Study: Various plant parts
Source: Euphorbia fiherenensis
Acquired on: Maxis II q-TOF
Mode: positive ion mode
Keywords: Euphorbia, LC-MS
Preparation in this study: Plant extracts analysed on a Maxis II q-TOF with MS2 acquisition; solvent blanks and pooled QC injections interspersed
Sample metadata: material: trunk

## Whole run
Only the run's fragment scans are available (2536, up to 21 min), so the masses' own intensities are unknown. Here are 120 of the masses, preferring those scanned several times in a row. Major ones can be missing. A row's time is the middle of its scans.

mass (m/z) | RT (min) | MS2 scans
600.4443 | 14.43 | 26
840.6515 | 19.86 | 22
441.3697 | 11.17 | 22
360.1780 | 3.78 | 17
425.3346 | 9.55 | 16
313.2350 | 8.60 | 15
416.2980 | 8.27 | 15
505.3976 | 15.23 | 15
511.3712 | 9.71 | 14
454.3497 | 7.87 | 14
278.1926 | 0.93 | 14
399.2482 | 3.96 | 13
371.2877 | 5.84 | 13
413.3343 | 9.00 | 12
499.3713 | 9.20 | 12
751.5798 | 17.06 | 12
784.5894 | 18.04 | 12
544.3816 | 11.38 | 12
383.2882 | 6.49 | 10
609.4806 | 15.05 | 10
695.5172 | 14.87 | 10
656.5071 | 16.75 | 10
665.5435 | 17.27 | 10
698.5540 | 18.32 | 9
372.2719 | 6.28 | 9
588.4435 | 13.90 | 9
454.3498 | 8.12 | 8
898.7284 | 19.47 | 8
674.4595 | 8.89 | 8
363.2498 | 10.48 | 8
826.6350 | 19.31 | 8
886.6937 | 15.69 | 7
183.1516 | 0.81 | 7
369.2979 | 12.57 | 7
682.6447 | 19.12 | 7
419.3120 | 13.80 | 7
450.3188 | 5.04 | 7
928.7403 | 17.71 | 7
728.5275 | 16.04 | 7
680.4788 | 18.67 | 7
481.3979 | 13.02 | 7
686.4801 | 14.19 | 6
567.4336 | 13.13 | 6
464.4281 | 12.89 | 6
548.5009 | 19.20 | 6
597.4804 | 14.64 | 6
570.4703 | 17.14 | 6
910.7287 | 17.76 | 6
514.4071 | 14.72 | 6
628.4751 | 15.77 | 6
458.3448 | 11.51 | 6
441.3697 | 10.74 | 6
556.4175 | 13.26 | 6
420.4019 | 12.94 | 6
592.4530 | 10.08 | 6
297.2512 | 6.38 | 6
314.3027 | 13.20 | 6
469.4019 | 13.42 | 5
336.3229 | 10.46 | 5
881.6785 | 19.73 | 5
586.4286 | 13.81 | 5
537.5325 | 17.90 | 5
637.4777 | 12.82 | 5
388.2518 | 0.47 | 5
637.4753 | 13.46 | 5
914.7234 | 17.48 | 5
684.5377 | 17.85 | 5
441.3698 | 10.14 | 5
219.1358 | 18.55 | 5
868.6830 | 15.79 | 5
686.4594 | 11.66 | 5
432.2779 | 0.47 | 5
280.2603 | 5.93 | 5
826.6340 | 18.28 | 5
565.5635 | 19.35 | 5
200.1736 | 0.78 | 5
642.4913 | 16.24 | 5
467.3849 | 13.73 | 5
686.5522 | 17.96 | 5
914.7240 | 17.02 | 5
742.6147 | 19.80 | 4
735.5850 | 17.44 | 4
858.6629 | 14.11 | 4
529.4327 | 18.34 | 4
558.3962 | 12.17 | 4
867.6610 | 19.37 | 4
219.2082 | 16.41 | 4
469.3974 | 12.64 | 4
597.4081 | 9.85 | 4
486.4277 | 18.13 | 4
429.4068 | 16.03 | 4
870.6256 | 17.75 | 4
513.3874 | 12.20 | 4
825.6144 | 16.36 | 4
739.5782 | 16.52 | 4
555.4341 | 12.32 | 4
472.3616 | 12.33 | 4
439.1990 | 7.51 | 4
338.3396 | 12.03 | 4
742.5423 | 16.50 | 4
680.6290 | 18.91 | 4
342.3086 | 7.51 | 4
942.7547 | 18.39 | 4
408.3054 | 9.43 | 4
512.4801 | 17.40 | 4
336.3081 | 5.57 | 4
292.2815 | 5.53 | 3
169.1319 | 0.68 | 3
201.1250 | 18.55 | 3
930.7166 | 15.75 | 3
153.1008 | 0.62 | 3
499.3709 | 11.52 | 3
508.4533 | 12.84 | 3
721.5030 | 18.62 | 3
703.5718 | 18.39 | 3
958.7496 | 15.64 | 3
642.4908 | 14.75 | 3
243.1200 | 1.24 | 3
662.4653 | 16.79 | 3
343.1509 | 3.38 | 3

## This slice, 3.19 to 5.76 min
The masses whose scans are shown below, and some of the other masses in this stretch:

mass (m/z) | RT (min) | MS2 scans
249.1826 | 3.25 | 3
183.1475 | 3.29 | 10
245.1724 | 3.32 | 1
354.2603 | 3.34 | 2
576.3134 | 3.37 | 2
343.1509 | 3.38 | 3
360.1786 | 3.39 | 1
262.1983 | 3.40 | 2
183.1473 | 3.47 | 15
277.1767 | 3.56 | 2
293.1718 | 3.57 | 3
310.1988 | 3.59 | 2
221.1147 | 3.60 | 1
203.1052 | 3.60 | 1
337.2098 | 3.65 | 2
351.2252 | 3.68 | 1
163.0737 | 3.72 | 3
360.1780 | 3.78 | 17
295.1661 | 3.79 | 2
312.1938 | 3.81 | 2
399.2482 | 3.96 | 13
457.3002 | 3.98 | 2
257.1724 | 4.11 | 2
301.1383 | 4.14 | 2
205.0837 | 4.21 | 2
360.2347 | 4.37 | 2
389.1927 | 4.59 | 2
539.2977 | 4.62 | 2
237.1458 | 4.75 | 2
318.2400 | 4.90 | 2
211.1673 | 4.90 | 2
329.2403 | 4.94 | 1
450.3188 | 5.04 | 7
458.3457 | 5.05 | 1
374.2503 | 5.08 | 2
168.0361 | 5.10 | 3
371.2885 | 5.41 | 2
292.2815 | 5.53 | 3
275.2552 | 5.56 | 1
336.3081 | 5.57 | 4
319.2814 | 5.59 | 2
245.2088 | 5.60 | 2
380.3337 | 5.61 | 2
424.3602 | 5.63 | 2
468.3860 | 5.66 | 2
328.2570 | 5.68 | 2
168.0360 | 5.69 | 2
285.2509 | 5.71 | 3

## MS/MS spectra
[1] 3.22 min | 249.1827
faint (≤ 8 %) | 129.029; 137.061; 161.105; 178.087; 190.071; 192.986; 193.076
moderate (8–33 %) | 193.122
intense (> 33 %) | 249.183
[M+H]+ of C16H24O2, probably 3',5'-Bis(tert-butyl)-4'-hydroxyacetophenone, CC(=O)c1cc(C(C)(C)C)c(O)c(C(C)(C)C)c1. A better scan would help confirm this. Estimated probability 0.77.
Candidates for C16H24O2 [M+H]+, with the chance of each: 3',5'-Bis(tert-butyl)-4'-hydroxyacetophenone, CC(=O)c1cc(C(C)(C)C)c(O)c(C(C)(C)C)c1, p=77%; 1-(3,5-dibutyl-4-hydroxyphenyl)ethanone, CCCCc1cc(C(C)=O)cc(CCCC)c1O, p=3%; something else, p=20%
Assigned peaks: m/z 137.061 C8H9O2+; m/z 193.122 C12H17O2+ loss of C4H8; m/z 249.183 C16H25O2+ (precursor)

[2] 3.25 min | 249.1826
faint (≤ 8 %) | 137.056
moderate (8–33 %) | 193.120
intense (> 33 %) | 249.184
Mass differences fit C4H8 to 193.120. Formula candidates: C16H25O2+, score 0.12.

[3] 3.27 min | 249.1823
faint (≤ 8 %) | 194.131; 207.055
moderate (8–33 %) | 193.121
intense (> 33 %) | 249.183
[M+H]+ of C16H24O2, probably 3',5'-Bis(tert-butyl)-4'-hydroxyacetophenone, CC(=O)c1cc(C(C)(C)C)c(O)c(C(C)(C)C)c1. A better scan would help confirm this. Estimated probability 0.76.
Candidates for C16H24O2 [M+H]+, with the chance of each: 3',5'-Bis(tert-butyl)-4'-hydroxyacetophenone, CC(=O)c1cc(C(C)(C)C)c(O)c(C(C)(C)C)c1, p=76%; 1-(3,5-dibutyl-4-hydroxyphenyl)ethanone, CCCCc1cc(C(C)=O)cc(CCCC)c1O, p=3%; something else, p=21%
Assigned peaks: m/z 193.121 C12H17O2+ loss of C4H8; m/z 249.183 C16H25O2+ (precursor)

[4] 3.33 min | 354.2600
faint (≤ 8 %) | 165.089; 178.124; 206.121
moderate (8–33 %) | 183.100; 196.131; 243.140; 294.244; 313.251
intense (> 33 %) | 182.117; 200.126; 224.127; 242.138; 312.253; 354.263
Composition C20H36NO4+; not identified further. Estimated probability 1.00.
Assigned peaks: m/z 178.124 C11H16NO+; m/z 182.117 C10H16NO2+; m/z 183.100 C10H15O3+; m/z 196.131 C11H18NO2+; m/z 200.126 C10H18NO3+; m/z 224.127 C12H18NO3+; m/z 242.138 C12H20NO4+; m/z 294.244 C18H32NO2+ loss of C2H4O2; m/z 312.253 C18H34NO3+ loss of C2H2O; m/z 354.263 C20H36NO4+ (precursor)

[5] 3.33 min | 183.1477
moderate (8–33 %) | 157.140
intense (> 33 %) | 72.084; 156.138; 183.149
Likely formula C10H18N2O ([M+H]+, ion C10H19N2O+). A better scan would help confirm this. Estimated probability 0.82.
Assigned peaks: m/z 156.138 C9H18NO+ loss of HCN; m/z 183.149 C10H19N2O+ (precursor)

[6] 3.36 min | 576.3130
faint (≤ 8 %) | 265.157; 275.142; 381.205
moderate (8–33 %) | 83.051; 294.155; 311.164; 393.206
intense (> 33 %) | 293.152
Tentatively CC=C(C)C(=O)OCC1(C)C2C3C=C(COC(C)=O)CC4(O)C(=O)C(C)=CC4C3(O)C(C)CC21OC(=O)C(C)C or a related isomer (C31H42O9, [M+NH4]+). Estimated probability 0.51.
Candidates for C31H42O9 [M+NH4]+, with the chance of each: CC=C(C)C(=O)OCC1(C)C2C3C=C(COC(C)=O)CC4(O)C(=O)C(C)=CC4C3(O)C(C)CC21OC(=O)C(C)C, p=18%; CC=C(C)C(=O)OC12CC(C)C3(O)C(C=C(COC(C)=O)CC4(O)C(=O)C(C)=CC43)C1C2(C)COC(=O)C(C)C, p=11%; something else, p=71%
Assigned peaks: m/z 265.157 C19H21O+; m/z 275.142 C20H19O+; m/z 293.152 C20H21O2+; m/z 311.164 C20H23O3+; m/z 381.205 C24H29O4+

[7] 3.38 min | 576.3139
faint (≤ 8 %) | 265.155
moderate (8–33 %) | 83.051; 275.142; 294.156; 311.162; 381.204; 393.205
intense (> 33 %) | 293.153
Tentatively CC=C(C)C(=O)OCC1(C)C2C3C=C(COC(C)=O)CC4(O)C(=O)C(C)=CC4C3(O)C(C)CC21OC(=O)C(C)C or a related isomer (C31H42O9, [M+NH4]+). Estimated probability 0.51.
Candidates for C31H42O9 [M+NH4]+, with the chance of each: CC=C(C)C(=O)OCC1(C)C2C3C=C(COC(C)=O)CC4(O)C(=O)C(C)=CC4C3(O)C(C)CC21OC(=O)C(C)C, p=18%; CC=C(C)C(=O)OC12CC(C)C3(O)C(C=C(COC(C)=O)CC4(O)C(=O)C(C)=CC43)C1C2(C)COC(=O)C(C)C, p=11%; something else, p=71%
Assigned peaks: m/z 83.051 C5H7O+; m/z 265.155 C19H21O+; m/z 275.142 C20H19O+; m/z 293.153 C20H21O2+; m/z 311.162 C20H23O3+; m/z 381.204 C24H29O4+

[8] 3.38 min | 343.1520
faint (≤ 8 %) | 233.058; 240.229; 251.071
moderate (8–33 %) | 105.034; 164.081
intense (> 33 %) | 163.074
Tentatively Di(propylene glycol) dibenzoate, CC(COCC(C)OC(=O)c1ccccc1)OC(=O)c1ccccc1 or a related isomer (C20H22O5, [M+H]+). A better scan would help confirm this. Estimated probability 0.68.
Candidates for C20H22O5 [M+H]+, with the chance of each: Di(propylene glycol) dibenzoate, CC(COCC(C)OC(=O)c1ccccc1)OC(=O)c1ccccc1, p=42%; 2-(2-benzoyloxypropoxy)propyl benzoate, CC(COC(=O)c1ccccc1)OCC(C)OC(=O)c1ccccc1, p=4%; something else, p=54%
Assigned peaks: m/z 105.034 C7H5O+; m/z 163.074 C10H11O2+

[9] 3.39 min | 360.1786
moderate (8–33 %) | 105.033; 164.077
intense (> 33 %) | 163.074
Comes out with scan 8, and the two masses fit one molecule, C20H22O5, as [M+H]+ there and [M+NH4]+ here. Tentatively Di(propylene glycol) dibenzoate, CC(COCC(C)OC(=O)c1ccccc1)OC(=O)c1ccccc1 (C20H22O5, [M+NH4]+). Estimated probability 0.63.
Candidates for C20H22O5 [M+NH4]+, with the chance of each: Di(propylene glycol) dibenzoate, CC(COCC(C)OC(=O)c1ccccc1)OC(=O)c1ccccc1, p=63%; 2-(2-benzoyloxypropoxy)propyl benzoate, CC(COC(=O)c1ccccc1)OCC(C)OC(=O)c1ccccc1, p=14%; 2-(1-benzoyloxypropan-2-yloxy)propyl benzoate, CC(COC(=O)c1ccccc1)OC(C)COC(=O)c1ccccc1, p=6%; 3-(3-benzoyloxypropoxy)propyl benzoate, O=C(OCCCOCCCOC(=O)c1ccccc1)c1ccccc1, p=4%; something else, p=13%
Assigned peaks: m/z 105.033 C7H5O+; m/z 163.074 C10H11O2+

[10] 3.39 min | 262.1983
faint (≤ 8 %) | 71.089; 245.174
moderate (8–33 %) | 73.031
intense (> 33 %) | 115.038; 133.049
Best ion formula, uncertain: C13H28NO4+. This ion alone may not settle the call. Estimated probability 0.73.
Assigned peaks: m/z 115.038 C5H7O3+; m/z 133.049 C5H9O4+; m/z 245.174 C13H25O4+ loss of NH3

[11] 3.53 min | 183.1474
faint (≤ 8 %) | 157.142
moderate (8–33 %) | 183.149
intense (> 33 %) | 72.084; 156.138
Likely formula C10H18N2O ([M+H]+, ion C10H19N2O+). A better scan would help confirm this. Estimated probability 0.92.
Candidates, with the chance of each: N-(1-cyano-2-methylpropyl)-3-methylbutanamide, CC(C)CC(=O)NC(C#N)C(C)C as [M+H]+, p=7%; Valrocemide, CCCC(CCC)C(=O)NCC(N)=O as [M+H-H2O]+, p=4%; N-(1-cyano-2-methylpropyl)-2,2-dimethylpropanamide, CC(C)C(C#N)NC(=O)C(C)(C)C as [M+H]+, p=3%; something else, p=86%
Assigned peaks: m/z 156.138 C9H18NO+ loss of HCN; m/z 183.149 C10H19N2O+ (precursor)

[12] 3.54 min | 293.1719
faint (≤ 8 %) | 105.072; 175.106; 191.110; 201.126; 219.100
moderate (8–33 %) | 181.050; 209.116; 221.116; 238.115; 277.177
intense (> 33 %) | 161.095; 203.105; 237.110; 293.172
Likely formula C17H24O4 ([M+H]+, ion C17H25O4+). Estimated probability 0.88.
Assigned peaks: m/z 161.095 C11H13O+; m/z 181.050 C9H9O4+; m/z 201.126 C14H17O+ loss of C3H8O3; m/z 203.105 C13H15O2+ loss of C4H10O2; m/z 209.116 C12H17O3+ loss of C5H8O; m/z 219.100 C13H15O3+ loss of C4H10O; m/z 221.116 C13H17O3+ loss of C4H8O; m/z 237.110 C13H17O4+ loss of C4H8; m/z 293.172 C17H25O4+ (precursor)

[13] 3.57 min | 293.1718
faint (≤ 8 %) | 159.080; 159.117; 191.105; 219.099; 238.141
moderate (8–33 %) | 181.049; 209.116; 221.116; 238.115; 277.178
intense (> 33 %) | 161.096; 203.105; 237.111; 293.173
Likely formula C17H24O4 ([M+H]+, ion C17H25O4+). Estimated probability 0.88.
Assigned peaks: m/z 159.080 C11H11O+; m/z 159.117 C12H15+; m/z 161.096 C11H13O+; m/z 181.049 C9H9O4+; m/z 191.105 C12H15O2+; m/z 203.105 C13H15O2+ loss of C4H10O2; m/z 209.116 C12H17O3+ loss of C5H8O; m/z 219.099 C13H15O3+ loss of C4H10O; m/z 221.116 C13H17O3+ loss of C4H8O; m/z 237.111 C13H17O4+ loss of C4H8; m/z 293.173 C17H25O4+ (precursor)

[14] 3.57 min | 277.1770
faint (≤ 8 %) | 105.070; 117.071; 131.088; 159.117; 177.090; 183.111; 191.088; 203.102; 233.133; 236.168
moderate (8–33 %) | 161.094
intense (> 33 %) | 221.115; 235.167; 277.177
Likely formula C17H24O3 ([M+H]+, ion C17H25O3+). A better scan would help confirm this. Estimated probability 0.74.
Candidates for C17H24O3 [M+H]+, with the chance of each: (2,6-ditert-butyl-4-formylphenyl) acetate, CC(=O)Oc1c(C(C)(C)C)cc(C=O)cc1C(C)(C)C, p=7%; 1-(3,5-ditert-butyl-4-hydroxyphenyl)propane-1,2-dione, CC(=O)C(=O)c1cc(C(C)(C)C)c(O)c(C(C)(C)C)c1, p=5%; something else, p=88%
Assigned peaks: m/z 105.070 C8H9+; m/z 117.071 C9H9+; m/z 159.117 C12H15+; m/z 161.094 C11H13O+; m/z 177.090 C11H13O2+; m/z 221.115 C13H17O3+ loss of C4H8; m/z 235.167 C15H23O2+ loss of C2H2O; m/z 277.177 C17H25O3+ (precursor)

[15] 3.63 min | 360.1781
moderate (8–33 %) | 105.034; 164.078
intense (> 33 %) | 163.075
Tentatively Di(propylene glycol) dibenzoate, CC(COCC(C)OC(=O)c1ccccc1)OC(=O)c1ccccc1 (C20H22O5, [M+NH4]+). Estimated probability 0.63. Class: Benzene and substituted derivatives.
Candidates for C20H22O5 [M+NH4]+, with the chance of each: Di(propylene glycol) dibenzoate, CC(COCC(C)OC(=O)c1ccccc1)OC(=O)c1ccccc1, p=63%; 2-(2-benzoyloxypropoxy)propyl benzoate, CC(COC(=O)c1ccccc1)OCC(C)OC(=O)c1ccccc1, p=14%; 2-(1-benzoyloxypropan-2-yloxy)propyl benzoate, CC(COC(=O)c1ccccc1)OC(C)COC(=O)c1ccccc1, p=6%; 3-(3-benzoyloxypropoxy)propyl benzoate, O=C(OCCCOCCCOC(=O)c1ccccc1)c1ccccc1, p=4%; something else, p=13%
Assigned peaks: m/z 105.034 C7H5O+; m/z 163.075 C10H11O2+

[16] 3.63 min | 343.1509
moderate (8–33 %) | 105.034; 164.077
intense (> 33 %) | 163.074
Tentatively Di(propylene glycol) dibenzoate, CC(COCC(C)OC(=O)c1ccccc1)OC(=O)c1ccccc1 (C20H22O5, [M+H]+). Estimated probability 0.61. Class: Benzene and substituted derivatives.
Candidates for C20H22O5 [M+H]+, with the chance of each: Di(propylene glycol) dibenzoate, CC(COCC(C)OC(=O)c1ccccc1)OC(=O)c1ccccc1, p=61%; 2-(2-benzoyloxypropoxy)propyl benzoate, CC(COC(=O)c1ccccc1)OCC(C)OC(=O)c1ccccc1, p=11%; 3-(3-benzoyloxypropoxy)propyl benzoate, O=C(OCCCOCCCOC(=O)c1ccccc1)c1ccccc1, p=10%; 2-(1-benzoyloxypropan-2-yloxy)propyl benzoate, CC(COC(=O)c1ccccc1)OC(C)COC(=O)c1ccccc1, p=9%; something else, p=9%
Assigned peaks: m/z 105.034 C7H5O+; m/z 163.074 C10H11O2+

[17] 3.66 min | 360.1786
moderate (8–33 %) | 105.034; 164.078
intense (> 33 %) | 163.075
Tentatively Di(propylene glycol) dibenzoate, CC(COCC(C)OC(=O)c1ccccc1)OC(=O)c1ccccc1 (C20H22O5, [M+NH4]+). Estimated probability 0.63. Class: Benzene and substituted derivatives.
Candidates for C20H22O5 [M+NH4]+, with the chance of each: Di(propylene glycol) dibenzoate, CC(COCC(C)OC(=O)c1ccccc1)OC(=O)c1ccccc1, p=63%; 2-(2-benzoyloxypropoxy)propyl benzoate, CC(COC(=O)c1ccccc1)OCC(C)OC(=O)c1ccccc1, p=14%; 2-(1-benzoyloxypropan-2-yloxy)propyl benzoate, CC(COC(=O)c1ccccc1)OC(C)COC(=O)c1ccccc1, p=6%; 3-(3-benzoyloxypropoxy)propyl benzoate, O=C(OCCCOCCCOC(=O)c1ccccc1)c1ccccc1, p=4%; something else, p=13%
Assigned peaks: m/z 105.034 C7H5O+; m/z 163.075 C10H11O2+

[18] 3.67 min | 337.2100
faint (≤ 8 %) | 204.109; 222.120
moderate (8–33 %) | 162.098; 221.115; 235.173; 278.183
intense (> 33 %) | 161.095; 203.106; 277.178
Formula candidates: C18H29N2O4+, score 0.11.

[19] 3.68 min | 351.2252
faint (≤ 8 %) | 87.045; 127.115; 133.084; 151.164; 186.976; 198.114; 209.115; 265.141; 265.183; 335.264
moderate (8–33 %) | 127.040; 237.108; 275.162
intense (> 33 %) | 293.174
Best ion formula, uncertain: C19H31N2O4+. This ion alone may not settle the call. Estimated probability 0.51.
Assigned peaks: m/z 87.045 C4H7O2+; m/z 127.040 C6H7O3+; m/z 198.114 C10H16NO3+; m/z 209.115 C12H17O3+; m/z 265.141 C15H21O4+ loss of C4H10N2; m/z 275.162 C17H23O3+ loss of C2H8N2O; m/z 293.174 C17H25O4+ loss of C2H6N2

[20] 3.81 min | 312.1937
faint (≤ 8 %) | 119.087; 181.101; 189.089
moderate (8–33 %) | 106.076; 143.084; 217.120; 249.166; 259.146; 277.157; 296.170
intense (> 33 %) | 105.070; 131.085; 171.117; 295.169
Mass differences fit H2O + NH3 to 277.157. Formula candidates: C20H26NO2+, score 0.77; C18H27NNaO2+, score 0.09. Top candidate: [M+H]+ of C20H25NO2. Assuming C20H26NO2+: assigned ions: 295.169 C20H23O2+, 277.157 C20H21O+, 259.146 C20H19+, 249.166 C19H21+, 217.120 C14H17O2+, 189.089 C12H13O2+, 181.101 C14H13+, 171.117 C13H15+, 143.084 C11H11+, 131.085 C10H11+, 105.070 C8H9+. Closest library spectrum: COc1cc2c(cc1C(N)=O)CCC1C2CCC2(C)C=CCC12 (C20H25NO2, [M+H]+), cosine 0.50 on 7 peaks; too weak to name it.

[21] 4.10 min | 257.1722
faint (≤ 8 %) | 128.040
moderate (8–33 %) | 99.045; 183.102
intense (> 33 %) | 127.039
Best ion formula, uncertain: C14H25O4+. Estimated probability 0.67.
Assigned peaks: m/z 99.045 C5H7O2+; m/z 127.039 C6H7O3+; m/z 183.102 C10H15O3+ loss of C4H10O

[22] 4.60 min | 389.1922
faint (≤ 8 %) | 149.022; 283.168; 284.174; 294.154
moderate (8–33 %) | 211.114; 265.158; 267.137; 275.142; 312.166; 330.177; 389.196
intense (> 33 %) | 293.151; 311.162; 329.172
Likely formula C22H28O6 ([M+H]+, ion C22H29O6+). Estimated probability 0.92.
Assigned peaks: m/z 149.022 C8H5O3+; m/z 211.114 C15H15O+; m/z 265.158 C19H21O+; m/z 267.137 C18H19O2+; m/z 275.142 C20H19O+; m/z 283.168 C19H23O2+; m/z 293.151 C20H21O2+; m/z 311.162 C20H23O3+ loss of C2H6O3; m/z 329.172 C20H25O4+ loss of C2H4O2; m/z 389.196 C22H29O6+ (precursor)

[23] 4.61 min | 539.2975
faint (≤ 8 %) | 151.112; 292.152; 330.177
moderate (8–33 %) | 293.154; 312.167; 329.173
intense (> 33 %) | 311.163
Best ion formula, uncertain: C30H44NaO7+. This ion alone may not settle the call. Estimated probability 0.66.
Assigned peaks: m/z 151.112 C10H15O+; m/z 293.154 C20H21O2+

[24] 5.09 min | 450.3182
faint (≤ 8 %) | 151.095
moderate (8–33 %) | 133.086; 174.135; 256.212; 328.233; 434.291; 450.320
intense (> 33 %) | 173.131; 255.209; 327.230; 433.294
Tentatively CC(C)c1ccc2c(c1)CCC1C(C)(C(=O)OCCOCCOCCO)CCCC21C (C26H40O5, [M+NH4]+). Estimated probability 0.64.
Candidates for C26H40O5 [M+NH4]+, with the chance of each: CC(C)c1ccc2c(c1)CCC1C(C)(C(=O)OCCOCCOCCO)CCCC21C, p=64%; something else, p=36%
Assigned peaks: m/z 151.095 C6H15O4+; m/z 173.131 C13H17+; m/z 255.209 C19H27+; m/z 433.294 C26H41O5+ loss of NH3; m/z 434.291 C25H40NO5+ loss of CH4; m/z 450.320 C26H44NO5+ (precursor)

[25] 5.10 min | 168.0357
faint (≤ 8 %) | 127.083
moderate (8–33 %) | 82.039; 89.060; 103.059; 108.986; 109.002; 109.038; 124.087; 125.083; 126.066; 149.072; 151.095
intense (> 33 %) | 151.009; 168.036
Mass differences fit NH3 to 151.009.

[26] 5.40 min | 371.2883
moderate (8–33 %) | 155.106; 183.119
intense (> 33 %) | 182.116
Best ion formula, uncertain: C20H39N2O4+. Estimated probability 0.88.
Assigned peaks: m/z 155.106 C9H15O2+; m/z 182.116 C10H16NO2+

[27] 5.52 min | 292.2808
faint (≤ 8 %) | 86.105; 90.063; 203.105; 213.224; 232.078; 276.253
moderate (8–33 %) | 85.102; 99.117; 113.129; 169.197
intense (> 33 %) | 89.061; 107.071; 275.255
Mass differences fit NH3 to 275.255. Small ions: 89.061 C4H9O2+, 85.102 C6H13+.

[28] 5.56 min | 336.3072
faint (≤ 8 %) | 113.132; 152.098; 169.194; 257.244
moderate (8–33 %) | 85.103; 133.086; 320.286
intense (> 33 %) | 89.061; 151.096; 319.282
Tentatively Triethylene Glycol Monododecyl Ether, CCCCCCCCCCCCOCCOCCOCCO or a related isomer (C18H38O4, [M+NH4]+). Estimated probability 0.69. Class: Organooxygen compounds. A better scan would help confirm this.
Assigned peaks: m/z 85.103 C6H13+; m/z 113.132 C8H17+; m/z 151.096 C6H15O4+; m/z 169.194 C12H25+; m/z 257.244 C16H33O2+; m/z 319.282 C18H39O4+ loss of NH3

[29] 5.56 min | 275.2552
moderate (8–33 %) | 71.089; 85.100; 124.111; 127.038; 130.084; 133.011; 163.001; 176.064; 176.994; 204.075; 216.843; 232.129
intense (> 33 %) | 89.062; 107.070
Best ion formula, uncertain: C16H35O3+.

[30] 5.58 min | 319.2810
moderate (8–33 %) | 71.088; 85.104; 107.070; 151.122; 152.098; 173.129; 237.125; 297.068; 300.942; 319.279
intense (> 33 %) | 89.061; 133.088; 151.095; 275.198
Appears at about the same time as scan 28, and the two masses fit one molecule, C18H38O4, as [M+NH4]+ there and [M+H]+ here. So this ion is probably C18H39O4+.

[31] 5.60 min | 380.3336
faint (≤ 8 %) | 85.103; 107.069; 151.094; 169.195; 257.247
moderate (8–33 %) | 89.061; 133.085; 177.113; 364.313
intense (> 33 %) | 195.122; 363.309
Tentatively 3,6,9,12-Tetraoxatetracosan-1-ol, CCCCCCCCCCCCOCCOCCOCCOCCO or a related isomer (C20H42O5, [M+NH4]+). Estimated probability 0.58.
Assigned peaks: m/z 107.069 C4H11O3+; m/z 169.195 C12H25+; m/z 195.122 C8H19O5+; m/z 363.309 C20H43O5+ loss of NH3

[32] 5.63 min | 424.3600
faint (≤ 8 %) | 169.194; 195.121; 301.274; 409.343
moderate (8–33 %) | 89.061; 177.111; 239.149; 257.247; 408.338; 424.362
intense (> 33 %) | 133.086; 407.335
Laureth-5, CCCCCCCCCCCCOCCOCCOCCOCCOCCO or a close isomer (C22H46O6, [M+NH4]+). Estimated probability 0.90. Class: Organooxygen compounds.
Candidates for C22H46O6 [M+NH4]+, with the chance of each: Laureth-5, CCCCCCCCCCCCOCCOCCOCCOCCOCCO, p=39%; something else, p=61%
Assigned peaks: m/z 169.194 C12H25+; m/z 195.121 C8H19O5+; m/z 239.149 C10H23O6+; m/z 407.335 C22H47O6+ loss of NH3; m/z 424.362 C22H50NO6+ (precursor)

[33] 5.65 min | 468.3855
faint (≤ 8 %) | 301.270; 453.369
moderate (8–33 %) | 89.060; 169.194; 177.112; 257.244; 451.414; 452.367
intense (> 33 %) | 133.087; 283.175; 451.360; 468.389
Tentatively Hexaethylene glycol monododecyl ether, CCCCCCCCCCCCOCCOCCOCCOCCOCCOCCO or a related isomer (C24H50O7, [M+NH4]+). Estimated probability 0.52. Class: Organooxygen compounds.
Candidates for C24H50O7 [M+NH4]+, with the chance of each: Hexaethylene glycol monododecyl ether, CCCCCCCCCCCCOCCOCCOCCOCCOCCOCCO, p=40%; something else, p=60%
Assigned peaks: m/z 169.194 C12H25+; m/z 257.244 C16H33O2+; m/z 283.175 C12H27O7+; m/z 451.360 C24H51O7+ loss of NH3; m/z 468.389 C24H54NO7+ (precursor)

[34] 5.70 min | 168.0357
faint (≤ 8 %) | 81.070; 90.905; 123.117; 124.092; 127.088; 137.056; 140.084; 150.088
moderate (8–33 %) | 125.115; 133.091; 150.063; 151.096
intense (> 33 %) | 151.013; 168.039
Unknown.

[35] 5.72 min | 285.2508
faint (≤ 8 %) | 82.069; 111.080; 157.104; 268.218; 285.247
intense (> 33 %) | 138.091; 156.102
Likely formula C16H29NO2 ([M+NH4]+, ion C16H33N2O2+). A better scan would help confirm this. Estimated probability 0.87.
Candidates for C16H29NO2 [M+NH4]+, with the chance of each: CCCCCCCCOC(=O)CCCCCCC#N (in silico), p=12%; CCCCC(CC)COC(=O)CCCCCCC#N (in silico), p=5%; something else, p=83%
Assigned peaks: m/z 111.080 C7H11O+; m/z 138.091 C8H12NO+; m/z 156.102 C8H14NO2+

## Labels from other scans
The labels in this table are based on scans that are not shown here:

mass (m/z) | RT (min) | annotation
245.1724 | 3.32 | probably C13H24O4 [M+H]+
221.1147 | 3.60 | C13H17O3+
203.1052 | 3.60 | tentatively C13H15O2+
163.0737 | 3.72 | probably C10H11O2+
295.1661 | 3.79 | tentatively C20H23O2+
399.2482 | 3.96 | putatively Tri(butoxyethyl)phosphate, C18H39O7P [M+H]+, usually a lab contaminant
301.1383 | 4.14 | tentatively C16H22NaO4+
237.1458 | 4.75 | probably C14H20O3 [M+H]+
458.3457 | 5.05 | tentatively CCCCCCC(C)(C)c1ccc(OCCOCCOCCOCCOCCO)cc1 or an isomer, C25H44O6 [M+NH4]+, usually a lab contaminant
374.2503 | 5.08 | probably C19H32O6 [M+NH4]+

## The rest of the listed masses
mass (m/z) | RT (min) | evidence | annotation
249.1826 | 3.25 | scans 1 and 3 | likely 3',5'-Bis(tert-butyl)-4'-hydroxyacetophenone, C16H24O2 [M+H]+, usually a lab contaminant
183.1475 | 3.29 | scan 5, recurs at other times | probably C10H18N2O [M+H]+ (perhaps background, or a peak's tail)
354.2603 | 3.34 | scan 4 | C20H36NO4+
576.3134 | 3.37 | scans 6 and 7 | tentatively CC=C(C)C(=O)OCC1(C)C2C3C=C(COC(C)=O)CC4(O)C(=O)C(C)=CC4C3(O)C(C)CC21OC(=O)C(C)C or an isomer, C31H42O9 [M+NH4]+
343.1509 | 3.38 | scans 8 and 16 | tentatively Di(propylene glycol) dibenzoate or an isomer, C20H22O5 [M+H]+, usually a lab contaminant
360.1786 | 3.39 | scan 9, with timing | probably [M+NH4]+ of the molecule that gives 343.1509 (tentatively Di(propylene glycol) dibenzoate or an isomer), usually a lab contaminant
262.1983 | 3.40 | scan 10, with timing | probably [M+NH4]+ of the molecule that gives 245.1724 (C13H24O4)
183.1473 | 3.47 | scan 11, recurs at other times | probably C10H18N2O [M+H]+ (perhaps background, or a peak's tail)
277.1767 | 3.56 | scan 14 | probably C17H24O3 [M+H]+
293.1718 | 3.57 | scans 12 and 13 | probably C17H24O4 [M+H]+
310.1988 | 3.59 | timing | probably [M+NH4]+ of the molecule that gives 293.1718 (C17H24O4)
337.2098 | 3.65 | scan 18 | unlabelled
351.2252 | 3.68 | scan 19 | tentatively C19H31N2O4+
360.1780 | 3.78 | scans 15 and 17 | tentatively Di(propylene glycol) dibenzoate, C20H22O5 [M+NH4]+, usually a lab contaminant
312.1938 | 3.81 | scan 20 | unlabelled
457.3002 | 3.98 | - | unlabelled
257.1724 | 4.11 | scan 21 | tentatively C14H25O4+
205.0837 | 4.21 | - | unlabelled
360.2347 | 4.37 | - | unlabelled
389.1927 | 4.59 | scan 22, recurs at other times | probably C22H28O6 [M+H]+ (perhaps background, or a peak's tail)
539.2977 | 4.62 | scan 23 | tentatively C30H44NaO7+
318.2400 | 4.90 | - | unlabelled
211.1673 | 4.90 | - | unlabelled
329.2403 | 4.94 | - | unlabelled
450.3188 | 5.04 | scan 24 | tentatively CC(C)c1ccc2c(c1)CCC1C(C)(C(=O)OCCOCCOCCO)CCCC21C, C26H40O5 [M+NH4]+, usually a lab contaminant
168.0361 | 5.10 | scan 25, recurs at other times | unlabelled (perhaps background, or a peak's tail)
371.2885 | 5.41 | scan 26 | tentatively C20H39N2O4+
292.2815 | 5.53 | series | probably a PEG-type polymer or detergent, one of a series 44.026 Da apart in neutral mass
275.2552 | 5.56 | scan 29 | tentatively C16H35O3+
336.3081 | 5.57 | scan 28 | tentatively Triethylene Glycol Monododecyl Ether or an isomer, C18H38O4 [M+NH4]+, usually a lab contaminant
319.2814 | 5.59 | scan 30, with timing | probably [M+H]+ of the molecule that gives 336.3081 (tentatively Triethylene Glycol Monododecyl Ether or an isomer), usually a lab contaminant
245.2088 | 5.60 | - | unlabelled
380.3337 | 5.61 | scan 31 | tentatively 3,6,9,12-Tetraoxatetracosan-1-ol or an isomer, C20H42O5 [M+NH4]+, usually a lab contaminant
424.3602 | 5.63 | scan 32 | Laureth-5 or an isomer, C22H46O6 [M+NH4]+, usually a lab contaminant
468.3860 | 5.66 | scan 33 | tentatively Hexaethylene glycol monododecyl ether or an isomer, C24H50O7 [M+NH4]+, usually a lab contaminant
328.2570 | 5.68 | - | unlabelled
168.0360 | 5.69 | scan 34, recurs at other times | unlabelled (perhaps background, or a peak's tail)
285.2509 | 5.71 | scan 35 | probably C16H29NO2 [M+NH4]+

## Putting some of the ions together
- At 3.32 min, 2 masses probably come from one molecule, C13H24O4: 245.1724 [M+H]+ and 262.1983 [M+NH4]+.
- At 3.38 min, 2 masses probably come from one molecule, tentatively Di(propylene glycol) dibenzoate or an isomer (C20H22O5), usually a lab contaminant: 343.1509 [M+H]+ and 360.1786 [M+NH4]+.
- At 3.57 min, 2 masses probably come from one molecule, C17H24O4: 293.1718 [M+H]+ and 310.1988 [M+NH4]+.
- At 5.57 min, 2 masses probably come from one molecule, tentatively Triethylene Glycol Monododecyl Ether or an isomer (C18H38O4), usually a lab contaminant: 336.3081 [M+NH4]+ and 319.2814 [M+H]+.